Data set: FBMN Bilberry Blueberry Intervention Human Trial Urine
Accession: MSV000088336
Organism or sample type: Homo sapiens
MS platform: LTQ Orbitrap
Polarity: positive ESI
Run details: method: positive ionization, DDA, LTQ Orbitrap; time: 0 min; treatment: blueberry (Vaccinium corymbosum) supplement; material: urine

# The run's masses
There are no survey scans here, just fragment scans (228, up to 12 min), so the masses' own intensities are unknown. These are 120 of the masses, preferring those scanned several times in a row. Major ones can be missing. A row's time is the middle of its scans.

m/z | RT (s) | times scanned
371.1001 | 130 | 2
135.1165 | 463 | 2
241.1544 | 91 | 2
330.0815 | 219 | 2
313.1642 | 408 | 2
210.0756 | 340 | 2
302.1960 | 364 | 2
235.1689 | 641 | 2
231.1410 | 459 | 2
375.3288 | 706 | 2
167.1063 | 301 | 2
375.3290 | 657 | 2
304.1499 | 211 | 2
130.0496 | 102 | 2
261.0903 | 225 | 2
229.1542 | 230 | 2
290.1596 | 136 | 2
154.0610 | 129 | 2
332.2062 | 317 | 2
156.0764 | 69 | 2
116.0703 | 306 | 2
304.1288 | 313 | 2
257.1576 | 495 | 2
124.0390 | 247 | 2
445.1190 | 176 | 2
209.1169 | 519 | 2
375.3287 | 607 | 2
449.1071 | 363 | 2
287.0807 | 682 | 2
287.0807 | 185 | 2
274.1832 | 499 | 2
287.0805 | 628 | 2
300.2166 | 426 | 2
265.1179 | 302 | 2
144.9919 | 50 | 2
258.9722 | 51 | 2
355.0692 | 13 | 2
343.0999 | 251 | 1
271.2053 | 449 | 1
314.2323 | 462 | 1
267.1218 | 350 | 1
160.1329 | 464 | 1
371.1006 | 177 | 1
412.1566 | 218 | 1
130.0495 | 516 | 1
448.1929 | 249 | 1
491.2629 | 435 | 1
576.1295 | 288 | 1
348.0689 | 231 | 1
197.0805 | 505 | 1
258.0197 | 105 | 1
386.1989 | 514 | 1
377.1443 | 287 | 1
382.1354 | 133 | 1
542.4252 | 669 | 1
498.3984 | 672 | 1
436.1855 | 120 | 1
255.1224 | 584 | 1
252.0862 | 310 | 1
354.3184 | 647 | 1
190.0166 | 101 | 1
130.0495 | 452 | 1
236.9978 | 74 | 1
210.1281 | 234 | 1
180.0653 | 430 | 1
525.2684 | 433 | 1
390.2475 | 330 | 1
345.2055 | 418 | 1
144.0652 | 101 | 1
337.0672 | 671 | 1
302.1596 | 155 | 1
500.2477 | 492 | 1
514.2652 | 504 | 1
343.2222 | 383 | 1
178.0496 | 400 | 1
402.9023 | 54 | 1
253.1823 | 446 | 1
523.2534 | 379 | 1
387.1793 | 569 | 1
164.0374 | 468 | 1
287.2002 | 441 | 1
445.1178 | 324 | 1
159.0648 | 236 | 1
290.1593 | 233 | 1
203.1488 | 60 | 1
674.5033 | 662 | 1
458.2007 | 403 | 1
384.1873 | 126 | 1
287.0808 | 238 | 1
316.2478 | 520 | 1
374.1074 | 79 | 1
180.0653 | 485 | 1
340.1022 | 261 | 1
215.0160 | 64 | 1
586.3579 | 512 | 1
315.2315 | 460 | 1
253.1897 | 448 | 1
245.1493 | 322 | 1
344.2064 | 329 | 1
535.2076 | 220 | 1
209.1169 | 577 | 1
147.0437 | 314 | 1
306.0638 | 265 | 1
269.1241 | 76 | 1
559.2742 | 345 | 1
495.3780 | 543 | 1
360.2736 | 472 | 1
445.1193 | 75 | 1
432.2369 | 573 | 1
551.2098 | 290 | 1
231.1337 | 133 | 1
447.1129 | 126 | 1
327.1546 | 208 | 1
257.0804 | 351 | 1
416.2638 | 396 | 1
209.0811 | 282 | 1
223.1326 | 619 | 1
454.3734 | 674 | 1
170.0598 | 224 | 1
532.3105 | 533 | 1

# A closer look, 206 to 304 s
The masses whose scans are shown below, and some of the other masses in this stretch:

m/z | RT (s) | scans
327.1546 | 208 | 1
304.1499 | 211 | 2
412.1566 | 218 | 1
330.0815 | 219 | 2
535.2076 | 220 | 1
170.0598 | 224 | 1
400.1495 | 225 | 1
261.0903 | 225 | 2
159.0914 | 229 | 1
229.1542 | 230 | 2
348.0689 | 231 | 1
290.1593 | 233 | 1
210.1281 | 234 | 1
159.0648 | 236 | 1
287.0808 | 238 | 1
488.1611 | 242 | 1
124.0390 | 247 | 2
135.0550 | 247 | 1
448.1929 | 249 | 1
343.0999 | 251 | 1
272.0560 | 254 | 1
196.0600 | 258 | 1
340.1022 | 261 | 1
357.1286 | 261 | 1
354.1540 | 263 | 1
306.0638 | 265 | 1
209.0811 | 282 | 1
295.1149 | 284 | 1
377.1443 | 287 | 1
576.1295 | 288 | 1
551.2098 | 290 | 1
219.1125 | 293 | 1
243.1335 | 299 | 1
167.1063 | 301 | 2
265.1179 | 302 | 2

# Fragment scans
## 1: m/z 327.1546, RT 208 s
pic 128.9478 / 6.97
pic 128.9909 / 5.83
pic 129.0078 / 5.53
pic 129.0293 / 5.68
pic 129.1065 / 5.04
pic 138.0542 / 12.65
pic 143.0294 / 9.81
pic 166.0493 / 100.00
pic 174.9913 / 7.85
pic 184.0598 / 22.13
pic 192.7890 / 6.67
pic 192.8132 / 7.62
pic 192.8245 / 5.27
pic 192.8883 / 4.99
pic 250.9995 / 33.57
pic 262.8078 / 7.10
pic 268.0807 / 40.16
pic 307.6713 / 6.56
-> Composition C15H23N2O6+; not identified further.
Assigned peaks:
129.0293: C4H5N2O3+
138.0542: C7H8NO2+
166.0493: C8H8NO3+
184.0598: C8H10NO4+
268.0807: C12H14NO6+ (C3H9N lost)

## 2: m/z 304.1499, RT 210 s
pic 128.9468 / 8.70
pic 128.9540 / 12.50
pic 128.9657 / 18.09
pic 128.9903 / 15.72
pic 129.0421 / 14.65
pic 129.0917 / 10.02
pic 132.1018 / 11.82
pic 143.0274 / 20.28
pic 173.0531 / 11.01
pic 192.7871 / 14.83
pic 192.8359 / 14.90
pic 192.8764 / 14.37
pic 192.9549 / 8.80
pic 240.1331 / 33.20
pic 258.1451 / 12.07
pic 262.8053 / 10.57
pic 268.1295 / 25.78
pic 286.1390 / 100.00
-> Ion formula probably C12H22N3O6+. This scan alone may not settle the call.
Assigned peaks:
129.0917: C7H13O2+
132.1018: C6H14NO2+
240.1331: C11H18N3O3+ (CH2O2 + H2O lost)
258.1451: C11H20N3O4+ (CH2O2 lost)
268.1295: C12H18N3O4+ (2 H2O lost)
286.1390: C12H20N3O5+ (H2O lost)

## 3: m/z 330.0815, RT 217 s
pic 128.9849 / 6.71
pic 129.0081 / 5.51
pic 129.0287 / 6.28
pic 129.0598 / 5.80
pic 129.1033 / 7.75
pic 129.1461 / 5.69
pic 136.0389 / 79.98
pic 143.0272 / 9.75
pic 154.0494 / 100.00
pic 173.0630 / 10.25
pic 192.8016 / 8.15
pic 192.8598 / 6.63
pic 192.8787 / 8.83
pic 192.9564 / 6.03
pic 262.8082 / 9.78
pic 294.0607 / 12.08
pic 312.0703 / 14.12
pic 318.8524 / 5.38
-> Composition C13H16NO9+; not identified further. This scan alone may not settle the call.
Assigned peaks:
136.0389: C7H6NO2+
154.0494: C7H8NO3+
294.0607: C13H12NO7+ (2 H2O lost)
312.0703: C13H14NO8+ (H2O lost)

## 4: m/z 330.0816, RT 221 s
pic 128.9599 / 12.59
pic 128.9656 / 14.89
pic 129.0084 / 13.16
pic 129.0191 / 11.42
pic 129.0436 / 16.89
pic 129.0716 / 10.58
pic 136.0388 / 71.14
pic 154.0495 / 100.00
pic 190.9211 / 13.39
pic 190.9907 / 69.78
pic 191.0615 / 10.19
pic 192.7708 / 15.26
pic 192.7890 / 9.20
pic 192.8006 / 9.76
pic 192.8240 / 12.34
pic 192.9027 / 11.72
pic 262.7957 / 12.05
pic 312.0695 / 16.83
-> Composition C13H16NO9+; not identified further. Much of the strong signal is not assigned to this ion.

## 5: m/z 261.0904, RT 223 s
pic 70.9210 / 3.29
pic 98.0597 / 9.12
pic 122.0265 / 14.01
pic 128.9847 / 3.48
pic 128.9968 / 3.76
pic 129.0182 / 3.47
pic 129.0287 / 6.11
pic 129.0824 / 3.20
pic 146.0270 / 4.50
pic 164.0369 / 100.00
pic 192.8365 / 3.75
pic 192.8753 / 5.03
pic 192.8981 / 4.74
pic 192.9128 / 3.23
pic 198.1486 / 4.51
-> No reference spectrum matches. Tentative formulas, best first: C10H17N2O4S+ 0.11.

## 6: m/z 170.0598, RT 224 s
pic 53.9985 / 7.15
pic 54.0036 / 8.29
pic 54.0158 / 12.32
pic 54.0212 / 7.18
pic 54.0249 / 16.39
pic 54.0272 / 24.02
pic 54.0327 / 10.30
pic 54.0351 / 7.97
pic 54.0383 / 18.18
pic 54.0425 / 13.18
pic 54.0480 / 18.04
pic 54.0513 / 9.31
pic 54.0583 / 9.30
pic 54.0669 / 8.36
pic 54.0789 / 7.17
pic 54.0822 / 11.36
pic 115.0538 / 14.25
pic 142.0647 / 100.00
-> C11H8NO+; most likely C11H7NO as [M+H]+. No structure assigned.
Assigned peaks:
54.0327: C3H4N+
115.0538: C9H7+ (C2HNO lost)
142.0647: C10H8N+ (CO lost)

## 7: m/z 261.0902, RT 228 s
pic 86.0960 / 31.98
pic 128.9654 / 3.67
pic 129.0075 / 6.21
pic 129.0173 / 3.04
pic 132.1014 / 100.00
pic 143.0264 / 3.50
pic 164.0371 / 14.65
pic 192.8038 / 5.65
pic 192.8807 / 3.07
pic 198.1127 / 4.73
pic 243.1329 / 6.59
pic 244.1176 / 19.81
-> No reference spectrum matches. Tentative formulas, best first: C10H17N2O4S+ 0.44.

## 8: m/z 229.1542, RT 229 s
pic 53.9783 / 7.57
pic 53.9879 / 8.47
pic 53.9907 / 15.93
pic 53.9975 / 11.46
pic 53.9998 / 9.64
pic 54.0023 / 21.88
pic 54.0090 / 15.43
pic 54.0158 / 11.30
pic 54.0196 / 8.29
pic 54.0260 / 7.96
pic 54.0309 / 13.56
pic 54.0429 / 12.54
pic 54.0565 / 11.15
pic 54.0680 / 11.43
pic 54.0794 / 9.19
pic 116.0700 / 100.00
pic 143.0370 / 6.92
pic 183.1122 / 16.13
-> Ion formula probably C11H21N2O3+. Class: Carboxylic acids and derivatives.
Assigned peaks:
53.9975: C2NO+
116.0700: C5H10NO2+
183.1122: C9H15N2O2+ (C2H6O lost)

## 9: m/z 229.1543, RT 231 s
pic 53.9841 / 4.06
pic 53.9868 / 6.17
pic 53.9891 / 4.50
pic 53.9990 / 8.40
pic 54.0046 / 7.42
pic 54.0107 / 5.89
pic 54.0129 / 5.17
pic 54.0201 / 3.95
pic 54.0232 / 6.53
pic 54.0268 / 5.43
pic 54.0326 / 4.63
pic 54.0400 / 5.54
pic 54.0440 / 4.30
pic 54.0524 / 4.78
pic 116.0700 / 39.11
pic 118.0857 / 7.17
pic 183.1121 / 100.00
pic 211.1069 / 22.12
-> Ion formula probably C11H21N2O3+. Class: Carboxylic acids and derivatives.
Assigned peaks:
116.0700: C5H10NO2+
118.0857: C5H12NO2+
183.1121: C9H15N2O2+ (C2H6O lost)

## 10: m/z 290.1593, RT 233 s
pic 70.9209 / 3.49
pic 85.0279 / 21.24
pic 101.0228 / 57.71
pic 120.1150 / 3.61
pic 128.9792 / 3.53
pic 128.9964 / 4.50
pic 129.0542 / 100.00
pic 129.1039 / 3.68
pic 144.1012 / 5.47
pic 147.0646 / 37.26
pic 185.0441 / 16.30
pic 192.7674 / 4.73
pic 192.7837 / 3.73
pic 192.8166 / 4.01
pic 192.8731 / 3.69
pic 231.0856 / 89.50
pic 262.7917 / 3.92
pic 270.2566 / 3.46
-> Composition C13H24NO6+; not identified further.
Assigned peaks:
85.0279: C4H5O2+
101.0228: C4H5O3+
129.0542: C6H9O3+
144.1012: C7H14NO2+
147.0646: C6H11O4+
231.0856: C10H15O6+ (C3H9N lost)

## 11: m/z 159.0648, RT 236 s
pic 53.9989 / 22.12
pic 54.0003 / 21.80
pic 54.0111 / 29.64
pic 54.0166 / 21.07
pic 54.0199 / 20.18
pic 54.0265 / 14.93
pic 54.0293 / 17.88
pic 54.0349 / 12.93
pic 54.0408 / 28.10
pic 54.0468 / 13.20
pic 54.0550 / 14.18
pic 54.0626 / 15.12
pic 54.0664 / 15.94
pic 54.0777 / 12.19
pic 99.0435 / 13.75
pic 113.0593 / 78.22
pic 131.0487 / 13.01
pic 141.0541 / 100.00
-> Composition C7H11O4+; not identified further. Much of the strong signal is not assigned to this ion.

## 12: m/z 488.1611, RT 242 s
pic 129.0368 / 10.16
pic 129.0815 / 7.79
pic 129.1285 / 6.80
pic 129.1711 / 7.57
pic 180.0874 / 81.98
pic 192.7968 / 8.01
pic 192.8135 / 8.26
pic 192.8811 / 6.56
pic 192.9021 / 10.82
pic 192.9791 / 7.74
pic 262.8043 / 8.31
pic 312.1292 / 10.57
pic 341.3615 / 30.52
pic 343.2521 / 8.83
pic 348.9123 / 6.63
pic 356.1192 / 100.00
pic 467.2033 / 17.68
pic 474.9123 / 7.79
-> Ion formula probably C18H26N5O11+. This scan alone may not settle the call.
Assigned peaks:
180.0874: C7H10N5O+
312.1292: C12H18N5O5+
356.1192: C13H18N5O7+

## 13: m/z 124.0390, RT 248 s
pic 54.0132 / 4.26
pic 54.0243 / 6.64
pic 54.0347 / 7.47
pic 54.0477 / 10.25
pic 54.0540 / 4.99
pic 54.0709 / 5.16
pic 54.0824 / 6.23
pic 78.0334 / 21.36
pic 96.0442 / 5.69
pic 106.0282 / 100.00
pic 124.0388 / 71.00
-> C6H6NO2+; most likely C6H5NO2 as [M+H]+. No structure assigned. This scan alone may not settle the call.
Assigned peaks:
54.0347: C3H4N+ (C3H2O2 lost)
78.0334: C5H4N+ (CH2O2 lost)
96.0442: C5H6NO+ (CO lost)
106.0282: C6H4NO+ (H2O lost)
124.0388: C6H6NO2+ (precursor)

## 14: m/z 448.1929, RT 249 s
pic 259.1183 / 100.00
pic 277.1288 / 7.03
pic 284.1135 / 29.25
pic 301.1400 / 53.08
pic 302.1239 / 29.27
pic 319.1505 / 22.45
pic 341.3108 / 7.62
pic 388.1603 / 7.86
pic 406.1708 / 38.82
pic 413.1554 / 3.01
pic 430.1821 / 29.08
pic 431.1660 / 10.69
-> Tentatively NC1=NC2NCC(CNc3ccc(C(=O)NC(CCC(=O)O)C(=O)O)cc3)NC2C(=O)N1 (C19H25N7O6, [M+H]+). Class: Carboxylic acids and derivatives.
Assigned peaks:
259.1183: C13H15N4O2+
277.1288: C13H17N4O3+
284.1135: C14H14N5O2+
301.1400: C14H17N6O2+
302.1239: C14H16N5O3+
319.1505: C14H19N6O3+
388.1603: C18H22N5O5+ (CH4N2O lost)
406.1708: C18H24N5O6+ (CH2N2 lost)
430.1821: C19H24N7O5+ (H2O lost)
431.1660: C19H23N6O6+ (NH3 lost)
Possible structures for C19H25N7O6 [M+H]+ (probability):
NC1=NC2NCC(CNc3ccc(C(=O)NC(CCC(=O)O)C(=O)O)cc3)NC2C(=O)N1 (0.55)
not listed (0.45)

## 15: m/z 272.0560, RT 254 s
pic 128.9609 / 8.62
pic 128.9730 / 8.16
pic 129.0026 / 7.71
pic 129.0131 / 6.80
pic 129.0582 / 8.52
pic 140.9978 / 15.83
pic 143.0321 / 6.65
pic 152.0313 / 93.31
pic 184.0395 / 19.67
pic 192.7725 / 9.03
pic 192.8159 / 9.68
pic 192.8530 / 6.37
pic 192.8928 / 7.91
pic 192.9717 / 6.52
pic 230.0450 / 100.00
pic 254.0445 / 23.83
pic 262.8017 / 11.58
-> C9H15NNaO5S+; most likely C9H15NO5S as [M+Na]+. No structure assigned. Class: Carboxylic acids and derivatives.
Assigned peaks:
128.9609: C2H2NaO3S+
140.9978: C4H6NaO2S+
143.0321: C4H8NaO4+
152.0313: C5H7NNaO3+
184.0395: C6H11NNaO2S+ (C3H4O3 lost)
230.0450: C7H13NNaO4S+ (C2H2O lost)
254.0445: C9H13NNaO4S+ (H2O lost)
Possible structures for C9H15NO5S [M+Na]+ (probability):
CC(=O)NC(CSCC(C)C(=O)O)C(=O)O (0.18)
2-(2-acetamido-2-carboxyethyl)sulfanylbutanoic acid, CCC(SCC(NC(C)=O)C(=O)O)C(=O)O (0.04)
not listed (0.78)

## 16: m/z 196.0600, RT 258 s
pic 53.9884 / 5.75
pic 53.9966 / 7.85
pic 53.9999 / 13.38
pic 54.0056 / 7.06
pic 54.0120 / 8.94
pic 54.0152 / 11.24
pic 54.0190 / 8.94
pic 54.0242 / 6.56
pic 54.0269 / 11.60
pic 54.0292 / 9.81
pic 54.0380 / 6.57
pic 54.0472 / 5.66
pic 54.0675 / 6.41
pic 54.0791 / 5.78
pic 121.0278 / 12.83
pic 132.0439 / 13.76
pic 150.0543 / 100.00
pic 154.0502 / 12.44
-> C9H10NO4+; most likely C9H9NO4 as [M+H]+. No structure assigned.
Assigned peaks:
53.9966: C2NO+
121.0278: C7H5O2+ (C2H5NO2 lost)
132.0439: C8H6NO+ (CH2O2 + H2O lost)
150.0543: C8H8NO2+ (CH2O2 lost)
154.0502: C7H8NO3+ (C2H2O lost)
Possible structures for C9H9NO4 [M+H]+ (probability):
O=C(O)CNc1ccccc1C(=O)O (0.20)
not listed (0.80)

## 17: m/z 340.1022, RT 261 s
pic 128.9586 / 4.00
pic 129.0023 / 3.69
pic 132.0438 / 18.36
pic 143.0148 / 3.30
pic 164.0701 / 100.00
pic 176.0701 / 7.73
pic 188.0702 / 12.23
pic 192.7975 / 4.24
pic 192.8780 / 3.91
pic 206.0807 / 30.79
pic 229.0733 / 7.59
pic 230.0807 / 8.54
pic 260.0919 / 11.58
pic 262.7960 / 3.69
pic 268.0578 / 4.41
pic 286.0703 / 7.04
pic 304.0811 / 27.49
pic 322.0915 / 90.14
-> Composition C15H18NO8+; not identified further. This scan alone may not settle the call.
Assigned peaks:
132.0438: C8H6NO+
164.0701: C9H10NO2+
176.0701: C10H10NO2+
188.0702: C11H10NO2+
206.0807: C11H12NO3+
230.0807: C13H12NO3+
260.0919: C14H14NO4+ (CH4O4 lost)
286.0703: C15H12NO5+ (3 H2O lost)
304.0811: C15H14NO6+ (2 H2O lost)
322.0915: C15H16NO7+ (H2O lost)

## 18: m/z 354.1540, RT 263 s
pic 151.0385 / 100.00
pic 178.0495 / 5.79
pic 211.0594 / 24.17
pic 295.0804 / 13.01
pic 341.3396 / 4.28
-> Composition C17H24NO7+; not identified further.
Assigned peaks:
151.0385: C8H7O3+
178.0495: C9H8NO3+
211.0594: C10H11O5+
295.0804: C14H15O7+ (C3H9N lost)

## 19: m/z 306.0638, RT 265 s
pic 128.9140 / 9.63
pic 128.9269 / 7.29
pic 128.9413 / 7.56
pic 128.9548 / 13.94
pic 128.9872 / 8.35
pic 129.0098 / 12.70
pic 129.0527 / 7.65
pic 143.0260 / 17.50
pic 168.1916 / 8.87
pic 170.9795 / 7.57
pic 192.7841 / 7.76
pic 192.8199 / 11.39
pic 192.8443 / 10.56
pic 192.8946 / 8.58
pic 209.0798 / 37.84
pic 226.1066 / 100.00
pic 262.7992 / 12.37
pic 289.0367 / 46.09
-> Ion formula probably C11H16NO7S+.
Assigned peaks:
209.0798: C11H13O4+ (H3NO3S lost)
226.1066: C11H16NO4+ (SO3 lost)
289.0367: C11H13O7S+ (NH3 lost)

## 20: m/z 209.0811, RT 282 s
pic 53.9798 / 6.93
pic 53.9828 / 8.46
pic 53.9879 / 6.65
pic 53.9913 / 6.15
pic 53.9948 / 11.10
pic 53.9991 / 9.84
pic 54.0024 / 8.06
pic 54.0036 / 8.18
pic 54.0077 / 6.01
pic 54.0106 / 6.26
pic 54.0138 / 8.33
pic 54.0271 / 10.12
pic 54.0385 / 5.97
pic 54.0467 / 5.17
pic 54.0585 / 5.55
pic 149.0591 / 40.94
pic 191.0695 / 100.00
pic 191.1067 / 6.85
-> C11H13O4+; most likely C11H12O4 as [M+H]+. No structure assigned.
Assigned peaks:
149.0591: C9H9O2+ (C2H4O2 lost)
191.0695: C11H11O3+ (H2O lost)

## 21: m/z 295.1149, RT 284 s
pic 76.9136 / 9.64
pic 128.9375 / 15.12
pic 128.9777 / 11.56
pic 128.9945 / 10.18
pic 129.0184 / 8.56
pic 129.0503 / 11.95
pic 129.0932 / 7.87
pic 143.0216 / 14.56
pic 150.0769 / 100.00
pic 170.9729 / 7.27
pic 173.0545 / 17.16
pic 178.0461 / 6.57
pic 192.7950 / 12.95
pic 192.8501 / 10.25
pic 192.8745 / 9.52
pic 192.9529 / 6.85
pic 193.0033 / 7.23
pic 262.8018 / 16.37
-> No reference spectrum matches. No confident formula.

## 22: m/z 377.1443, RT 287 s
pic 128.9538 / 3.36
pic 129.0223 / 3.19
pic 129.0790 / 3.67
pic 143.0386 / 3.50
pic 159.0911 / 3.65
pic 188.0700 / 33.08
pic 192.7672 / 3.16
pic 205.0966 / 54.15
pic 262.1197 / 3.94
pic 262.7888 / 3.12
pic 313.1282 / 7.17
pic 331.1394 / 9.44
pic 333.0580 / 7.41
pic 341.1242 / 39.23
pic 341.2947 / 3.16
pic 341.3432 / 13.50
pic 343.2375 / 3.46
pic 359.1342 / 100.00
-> C17H21N4O6+; most likely C17H20N4O6 as [M+H]+. No structure assigned.
Assigned peaks:
188.0700: C11H10NO2+
205.0966: C11H13N2O2+
313.1282: C16H17N4O3+ (CH2O2 + H2O lost)
331.1394: C16H19N4O4+ (CH2O2 lost)
341.1242: C17H17N4O4+ (2 H2O lost)
359.1342: C17H19N4O5+ (H2O lost)
Possible structures for C17H20N4O6 [M+H]+ (probability):
NC(CC(=O)O)C(=O)NCC(=O)NC(Cc1c[nH]c2ccccc12)C(=O)O (0.48)
NCC(=O)NC(CC(=O)O)C(=O)NC(Cc1c[nH]c2ccccc12)C(=O)O (0.04)
not listed (0.48)

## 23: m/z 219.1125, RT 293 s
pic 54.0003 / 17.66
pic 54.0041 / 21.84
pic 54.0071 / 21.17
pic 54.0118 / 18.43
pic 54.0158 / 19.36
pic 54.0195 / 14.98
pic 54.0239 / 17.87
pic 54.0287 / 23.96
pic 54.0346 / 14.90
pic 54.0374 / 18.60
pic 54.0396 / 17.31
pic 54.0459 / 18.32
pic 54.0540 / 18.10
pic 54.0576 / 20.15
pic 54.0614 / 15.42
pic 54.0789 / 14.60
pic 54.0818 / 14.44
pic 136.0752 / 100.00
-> Ion formula probably C12H15N2O2+. Much of the strong signal is not assigned to this ion.

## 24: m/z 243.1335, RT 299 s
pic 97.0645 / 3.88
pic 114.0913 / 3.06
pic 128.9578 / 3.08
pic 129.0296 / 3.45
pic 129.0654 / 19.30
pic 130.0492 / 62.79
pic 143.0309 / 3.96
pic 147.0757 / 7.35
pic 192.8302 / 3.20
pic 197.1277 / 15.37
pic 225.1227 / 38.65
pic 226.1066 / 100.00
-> C11H19N2O4+; most likely C11H18N2O4 as [M+H]+. No structure assigned. Class: Carboxylic acids and derivatives.
Assigned peaks:
129.0654: C5H9N2O2+
130.0492: C5H8NO3+
147.0757: C5H11N2O3+ (C6H8O lost)
197.1277: C10H17N2O2+ (CH2O2 lost)
225.1227: C11H17N2O3+ (H2O lost)
226.1066: C11H16NO4+ (NH3 lost)

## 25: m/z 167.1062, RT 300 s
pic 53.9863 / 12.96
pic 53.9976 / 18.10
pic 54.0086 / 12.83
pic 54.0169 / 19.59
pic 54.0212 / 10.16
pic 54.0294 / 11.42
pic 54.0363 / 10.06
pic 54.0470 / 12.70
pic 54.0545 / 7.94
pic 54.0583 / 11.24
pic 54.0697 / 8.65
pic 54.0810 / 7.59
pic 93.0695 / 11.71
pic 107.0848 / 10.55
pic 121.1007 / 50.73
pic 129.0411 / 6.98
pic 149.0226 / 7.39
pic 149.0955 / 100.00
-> C10H15O2+; most likely C10H14O2 as [M+H]+. No structure assigned.
Assigned peaks:
93.0695: C7H9+ (C3H6O2 lost)
107.0848: C8H11+ (C2H4O2 lost)
121.1007: C9H13+ (CH2O2 lost)
149.0955: C10H13O+ (H2O lost)

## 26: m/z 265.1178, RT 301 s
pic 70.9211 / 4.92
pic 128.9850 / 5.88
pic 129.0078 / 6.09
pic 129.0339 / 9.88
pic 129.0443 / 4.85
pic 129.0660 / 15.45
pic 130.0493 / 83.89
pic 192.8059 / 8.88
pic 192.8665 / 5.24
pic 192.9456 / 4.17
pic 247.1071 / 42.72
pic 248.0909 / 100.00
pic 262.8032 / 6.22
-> [M+H]+ of C13H16N2O4, probably Phenylacetylglutamine, NC(=O)CCC(NC(=O)Cc1ccccc1)C(=O)O. Class: Carboxylic acids and derivatives.
Assigned peaks:
129.0339: C9H5O+
129.0443: C8H5N2+
129.0660: C5H9N2O2+
130.0493: C5H8NO3+
247.1071: C13H15N2O3+ (H2O lost)
248.0909: C13H14NO4+ (NH3 lost)
Possible structures for C13H16N2O4 [M+H]+ (probability):
Phenylacetylglutamine, NC(=O)CCC(NC(=O)Cc1ccccc1)C(=O)O (0.81)
not listed (0.19)

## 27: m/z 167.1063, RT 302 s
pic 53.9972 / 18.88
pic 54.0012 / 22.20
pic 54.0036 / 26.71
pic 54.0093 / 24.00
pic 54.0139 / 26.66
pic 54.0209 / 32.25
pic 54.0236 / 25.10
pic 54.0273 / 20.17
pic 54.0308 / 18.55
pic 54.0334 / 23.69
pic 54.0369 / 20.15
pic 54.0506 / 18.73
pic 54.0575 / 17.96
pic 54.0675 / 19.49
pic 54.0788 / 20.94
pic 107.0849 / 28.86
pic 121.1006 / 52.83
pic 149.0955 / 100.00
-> C10H15O2+; most likely C10H14O2 as [M+H]+. No structure assigned. Much of the strong signal is not assigned to this ion.

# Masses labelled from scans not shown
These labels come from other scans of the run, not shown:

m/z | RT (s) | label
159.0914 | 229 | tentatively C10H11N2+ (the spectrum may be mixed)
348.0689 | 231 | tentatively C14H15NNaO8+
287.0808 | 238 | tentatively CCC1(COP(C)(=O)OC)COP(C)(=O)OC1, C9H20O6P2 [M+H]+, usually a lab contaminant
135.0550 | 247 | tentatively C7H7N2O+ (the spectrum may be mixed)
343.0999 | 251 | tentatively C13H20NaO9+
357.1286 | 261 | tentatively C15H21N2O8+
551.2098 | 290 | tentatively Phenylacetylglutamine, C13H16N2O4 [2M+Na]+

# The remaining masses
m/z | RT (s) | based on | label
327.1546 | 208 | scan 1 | C15H23N2O6+
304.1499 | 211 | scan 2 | tentatively C12H22N3O6+
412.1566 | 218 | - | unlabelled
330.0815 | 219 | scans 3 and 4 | probably C13H16NO9+
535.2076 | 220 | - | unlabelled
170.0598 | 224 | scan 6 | probably C11H7NO [M+H]+
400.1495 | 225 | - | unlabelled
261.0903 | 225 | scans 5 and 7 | unlabelled
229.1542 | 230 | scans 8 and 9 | tentatively C11H21N2O3+
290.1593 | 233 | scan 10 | C13H24NO6+
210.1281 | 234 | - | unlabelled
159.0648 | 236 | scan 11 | probably C7H11O4+ (the spectrum may be mixed)
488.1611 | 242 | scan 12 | tentatively C18H26N5O11+
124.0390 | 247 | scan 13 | probably C6H5NO2 [M+H]+
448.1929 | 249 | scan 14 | tentatively NC1=NC2NCC(CNc3ccc(C(=O)NC(CCC(=O)O)C(=O)O)cc3)NC2C(=O)N1, C19H25N7O6 [M+H]+
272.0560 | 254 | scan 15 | probably C9H15NO5S [M+Na]+
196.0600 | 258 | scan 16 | probably C9H9NO4 [M+H]+
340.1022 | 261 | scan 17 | probably C15H18NO8+
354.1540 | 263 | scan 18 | C17H24NO7+
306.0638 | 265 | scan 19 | tentatively C11H16NO7S+
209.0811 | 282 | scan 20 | probably C11H12O4 [M+H]+
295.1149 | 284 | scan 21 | unlabelled
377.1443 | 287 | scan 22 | probably C17H20N4O6 [M+H]+
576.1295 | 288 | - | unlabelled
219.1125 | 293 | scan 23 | tentatively C12H15N2O2+ (the spectrum may be mixed)
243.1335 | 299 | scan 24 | probably C11H18N2O4 [M+H]+
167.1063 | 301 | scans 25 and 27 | probably C10H14O2 [M+H]+
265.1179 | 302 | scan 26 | likely Phenylacetylglutamine, C13H16N2O4 [M+H]+